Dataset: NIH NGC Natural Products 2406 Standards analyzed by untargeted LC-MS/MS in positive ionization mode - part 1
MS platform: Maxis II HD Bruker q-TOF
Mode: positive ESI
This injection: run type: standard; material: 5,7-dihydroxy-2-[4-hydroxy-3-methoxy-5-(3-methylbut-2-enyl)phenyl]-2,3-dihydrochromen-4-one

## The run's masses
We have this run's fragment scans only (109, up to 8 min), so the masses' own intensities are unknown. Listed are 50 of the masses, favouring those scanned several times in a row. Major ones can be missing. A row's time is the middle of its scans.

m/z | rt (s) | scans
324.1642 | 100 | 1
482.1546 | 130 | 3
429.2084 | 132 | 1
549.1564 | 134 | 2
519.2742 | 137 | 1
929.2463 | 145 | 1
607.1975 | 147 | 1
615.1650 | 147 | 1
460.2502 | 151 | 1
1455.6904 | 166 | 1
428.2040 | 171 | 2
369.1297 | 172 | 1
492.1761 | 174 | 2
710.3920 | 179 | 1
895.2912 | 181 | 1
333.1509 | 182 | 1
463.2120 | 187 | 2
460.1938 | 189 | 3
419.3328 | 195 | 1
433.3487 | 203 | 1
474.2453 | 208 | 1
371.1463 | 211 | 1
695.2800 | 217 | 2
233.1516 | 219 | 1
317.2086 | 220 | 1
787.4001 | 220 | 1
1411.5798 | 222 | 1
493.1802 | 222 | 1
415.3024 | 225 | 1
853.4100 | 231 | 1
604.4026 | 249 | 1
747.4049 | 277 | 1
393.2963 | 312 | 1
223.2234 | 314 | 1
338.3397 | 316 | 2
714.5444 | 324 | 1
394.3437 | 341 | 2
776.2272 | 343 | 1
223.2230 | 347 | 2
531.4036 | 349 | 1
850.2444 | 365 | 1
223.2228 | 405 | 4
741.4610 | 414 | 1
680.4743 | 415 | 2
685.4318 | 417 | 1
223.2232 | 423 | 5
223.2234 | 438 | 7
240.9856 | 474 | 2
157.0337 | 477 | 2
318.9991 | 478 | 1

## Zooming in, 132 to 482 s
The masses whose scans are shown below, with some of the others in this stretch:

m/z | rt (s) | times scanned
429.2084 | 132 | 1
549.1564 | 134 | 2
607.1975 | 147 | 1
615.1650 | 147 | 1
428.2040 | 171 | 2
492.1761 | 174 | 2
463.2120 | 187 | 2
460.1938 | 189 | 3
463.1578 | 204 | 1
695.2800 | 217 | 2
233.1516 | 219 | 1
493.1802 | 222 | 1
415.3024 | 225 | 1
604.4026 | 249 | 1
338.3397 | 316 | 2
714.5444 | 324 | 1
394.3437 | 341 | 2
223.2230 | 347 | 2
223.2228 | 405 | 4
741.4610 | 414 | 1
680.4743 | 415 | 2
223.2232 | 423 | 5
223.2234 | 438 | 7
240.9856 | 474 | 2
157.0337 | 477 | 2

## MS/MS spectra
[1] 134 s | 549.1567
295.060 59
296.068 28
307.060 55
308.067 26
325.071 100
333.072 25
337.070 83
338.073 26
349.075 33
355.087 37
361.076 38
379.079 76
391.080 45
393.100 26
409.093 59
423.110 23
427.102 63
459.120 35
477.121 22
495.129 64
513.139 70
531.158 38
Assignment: Ion C26H29O13+, likely [M+H]+ of C26H28O13; structure open.
Peak assignments:
- m/z 295.060 C17H11O5+
- m/z 307.060 C18H11O5+
- m/z 325.071 C18H13O6+
- m/z 337.070 C19H13O6+
- m/z 349.075 C13H17O11+
- m/z 355.087 C12H19O12+ (C14H10O lost)
- m/z 361.076 C14H17O11+ (C12H12O2 lost)
- m/z 393.100 C15H21O12+ (C11H8O lost)
- m/z 409.093 C15H21O13+ (C11H8 lost)
- m/z 427.102 C22H19O9+ (C4H10O4 lost)
- m/z 477.121 C26H21O9+
- m/z 495.129 C26H23O10+ (3 H2O lost)
- m/z 513.139 C26H25O11+ (2 H2O lost)
Possible structures for C26H28O13 [M+H]+ (probability):
- CC1OC(c2c(O)c(C3OCC(O)C(O)C3O)c3oc(-c4ccc(O)cc4)cc(=O)c3c2O)C(O)C(O)C1O (in silico) 0.06
- CC1OC(c2c(O)c(C3OCC(O)C(O)C3O)c(O)c3c(=O)cc(-c4ccc(O)cc4)oc23)C(O)C(O)C1O (in silico) 0.04
- none of these 0.90

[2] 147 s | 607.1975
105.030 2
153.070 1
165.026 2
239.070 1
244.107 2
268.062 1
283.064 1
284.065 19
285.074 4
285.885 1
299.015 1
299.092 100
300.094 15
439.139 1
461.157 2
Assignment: Ion formula probably C29H35O14+.
Peak assignments:
- m/z 285.074 C16H13O5+
- m/z 299.092 C17H15O5+

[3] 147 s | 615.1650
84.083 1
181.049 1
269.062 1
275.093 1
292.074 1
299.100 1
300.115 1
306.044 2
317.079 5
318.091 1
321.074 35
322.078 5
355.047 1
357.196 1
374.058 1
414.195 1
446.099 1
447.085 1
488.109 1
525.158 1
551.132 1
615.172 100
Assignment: Likely COc1ccc(-c2coc3c(OC)c(OC4OC(COC5OCC(O)(CO)C5O)C(O)C(O)C4O)ccc3c2=O)cc1 or a close isomer (C28H32O14, [M+Na]+).
Peak assignments:
- m/z 299.100 C10H19O10+
- m/z 615.172 C28H32NaO14+ (precursor)

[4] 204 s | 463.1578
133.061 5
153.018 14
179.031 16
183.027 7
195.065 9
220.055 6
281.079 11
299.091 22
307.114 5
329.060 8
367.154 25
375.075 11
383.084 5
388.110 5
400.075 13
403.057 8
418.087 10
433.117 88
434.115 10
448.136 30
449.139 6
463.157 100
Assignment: Ion formula probably C23H27O10+.
Peak assignments:
- m/z 153.018 C7H5O4+
- m/z 183.027 C8H7O5+
- m/z 195.065 C10H11O4+
- m/z 281.079 C17H13O4+ (C6H14O6 lost)
- m/z 299.091 C17H15O5+ (C6H12O5 lost)
- m/z 367.154 C22H23O5+ (CH4O5 lost)
- m/z 375.075 C18H15O9+ (C5H12O lost)
- m/z 433.117 C21H21O10+ (C2H6 lost)
- m/z 463.157 C23H27O10+ (precursor)
Possible structures for C23H26O10 [M+H]+ (probability):
- Exoticin, COc1cc(-c2oc3c(OC)c(OC)c(OC)c(OC)c3c(=O)c2OC)cc(OC)c1OC 0.39
- Purpurascenin, COc1cc(OC)c(-c2oc3c(OC)c(OC)c(OC)c(OC)c3c(=O)c2OC)cc1OC 0.07
- none of these 0.54

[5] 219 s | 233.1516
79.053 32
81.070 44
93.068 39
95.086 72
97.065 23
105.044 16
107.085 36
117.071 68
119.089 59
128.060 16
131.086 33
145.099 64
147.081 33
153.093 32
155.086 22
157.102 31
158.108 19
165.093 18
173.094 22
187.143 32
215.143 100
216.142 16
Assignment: Ion formula C15H21O2+; adduct and structure open.
Peak assignments:
- m/z 79.053 C6H7+ (C9H14O2 lost)
- m/z 81.070 C6H9+ (C9H12O2 lost)
- m/z 93.068 C7H9+ (C8H12O2 lost)
- m/z 95.086 C7H11+ (C8H10O2 lost)
- m/z 97.065 C6H9O+ (C9H12O lost)
- m/z 107.085 C8H11+ (C7H10O2 lost)
- m/z 117.071 C9H9+ (C6H12O2 lost)
- m/z 131.086 C10H11+ (C5H10O2 lost)
- m/z 147.081 C10H11O+ (C5H10O lost)
- m/z 153.093 C9H13O2+ (C6H8 lost)
- m/z 155.086 C12H11+
- m/z 157.102 C12H13+ (C3H8O2 lost)
- m/z 173.094 C12H13O+ (C3H8O lost)
- m/z 215.143 C15H19O+ (H2O lost)
Possible structures for C15H20O2 [M+H]+ (probability):
- C=C1C(=O)OC2CC3(C)CCCC(=C)C3CC12 0.19
- none of these 0.81

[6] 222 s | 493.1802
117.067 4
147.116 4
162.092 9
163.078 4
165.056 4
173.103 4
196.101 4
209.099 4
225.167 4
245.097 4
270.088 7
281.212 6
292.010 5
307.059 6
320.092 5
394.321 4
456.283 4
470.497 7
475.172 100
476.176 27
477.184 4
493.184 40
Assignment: [M+Na]+ of C26H30O8: CCCCCc1cc2cc(O)cc(Oc3c(O)cc(O)c(C(=O)O)c3CCCCC)c2c(=O)o1.
Peak assignments:
- m/z 475.172 C26H28NaO7+ (H2O lost)
- m/z 493.184 C26H30NaO8+ (precursor)
Possible structures for C26H30O8 [M+Na]+ (probability):
- CCCCCc1cc2cc(O)cc(Oc3c(O)cc(O)c(C(=O)O)c3CCCCC)c2c(=O)o1 1.00
- none of these 0.00

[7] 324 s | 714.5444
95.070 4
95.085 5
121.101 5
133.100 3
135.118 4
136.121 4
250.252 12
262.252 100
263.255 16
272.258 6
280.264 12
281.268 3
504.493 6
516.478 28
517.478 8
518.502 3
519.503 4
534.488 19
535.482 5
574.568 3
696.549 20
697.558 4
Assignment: Ion formula probably C40H76NO9+. A better scan would help confirm this.
Peak assignments:
- m/z 95.085 C7H11+
- m/z 121.101 C9H13+
- m/z 250.252 C17H32N+
- m/z 262.252 C18H32N+
- m/z 272.258 C16H34NO2+
- m/z 280.264 C18H34NO+
- m/z 516.478 C34H62NO2+ (C6H14O7 lost)
- m/z 534.488 C34H64NO3+ (C6H12O6 lost)
- m/z 535.482 C38H63O+

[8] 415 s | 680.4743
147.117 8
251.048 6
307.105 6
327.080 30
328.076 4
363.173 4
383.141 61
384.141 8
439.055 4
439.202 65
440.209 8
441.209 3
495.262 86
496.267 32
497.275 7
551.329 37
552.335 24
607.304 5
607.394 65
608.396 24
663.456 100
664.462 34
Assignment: Ion formula C42H67NO4P+; adduct and structure open. Likely class: Organic phosphoric acids and derivatives.
Peak assignments:
- m/z 147.117 C11H15+
- m/z 383.141 C22H24O4P+
- m/z 384.141 C21H23NO4P+
- m/z 439.202 C26H32O4P+
- m/z 495.262 C30H40O4P+ (C12H27N lost)
- m/z 551.329 C34H48O4P+ (C8H19N lost)
- m/z 607.394 C38H56O4P+ (C4H11N lost)
- m/z 663.456 C42H64O4P+ (NH3 lost)

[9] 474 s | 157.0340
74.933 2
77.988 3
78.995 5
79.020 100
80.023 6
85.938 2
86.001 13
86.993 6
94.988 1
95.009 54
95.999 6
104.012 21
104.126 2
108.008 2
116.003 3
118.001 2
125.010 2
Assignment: Ion formula C4H13O2S2+; adduct and structure open.
Peak assignments:
- m/z 79.020 C2H7OS+ (C2H6OS lost)

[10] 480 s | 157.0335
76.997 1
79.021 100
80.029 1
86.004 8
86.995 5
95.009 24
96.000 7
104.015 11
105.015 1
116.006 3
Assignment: Ion formula C4H13O2S2+; adduct and structure open.
Peak assignments:
- m/z 79.021 C2H7OS+ (C2H6OS lost)

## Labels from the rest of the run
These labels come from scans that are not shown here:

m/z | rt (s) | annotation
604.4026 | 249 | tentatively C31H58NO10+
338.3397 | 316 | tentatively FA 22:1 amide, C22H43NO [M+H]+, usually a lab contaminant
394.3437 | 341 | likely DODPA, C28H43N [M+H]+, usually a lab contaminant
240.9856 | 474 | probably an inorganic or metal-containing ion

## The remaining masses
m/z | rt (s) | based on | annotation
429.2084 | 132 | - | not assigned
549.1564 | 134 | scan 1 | probably C26H28O13 [M+H]+
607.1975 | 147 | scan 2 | tentatively C29H35O14+
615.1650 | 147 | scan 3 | likely COc1ccc(-c2coc3c(OC)c(OC4OC(COC5OCC(O)(CO)C5O)C(O)C(O)C4O)ccc3c2=O)cc1 or an isomer, C28H32O14 [M+Na]+
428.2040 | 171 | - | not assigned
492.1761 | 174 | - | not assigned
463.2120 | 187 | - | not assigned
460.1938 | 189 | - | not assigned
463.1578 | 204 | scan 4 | tentatively C23H27O10+
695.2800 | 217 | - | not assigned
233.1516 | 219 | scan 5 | C15H21O2+
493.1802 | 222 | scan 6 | CCCCCc1cc2cc(O)cc(Oc3c(O)cc(O)c(C(=O)O)c3CCCCC)c2c(=O)o1, C26H30O8 [M+Na]+
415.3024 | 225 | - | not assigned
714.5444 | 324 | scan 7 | tentatively C40H76NO9+
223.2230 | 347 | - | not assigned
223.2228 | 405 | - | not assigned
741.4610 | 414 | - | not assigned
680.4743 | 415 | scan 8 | C42H67NO4P+
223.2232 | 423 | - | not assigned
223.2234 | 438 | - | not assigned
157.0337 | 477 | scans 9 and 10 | C4H13O2S2+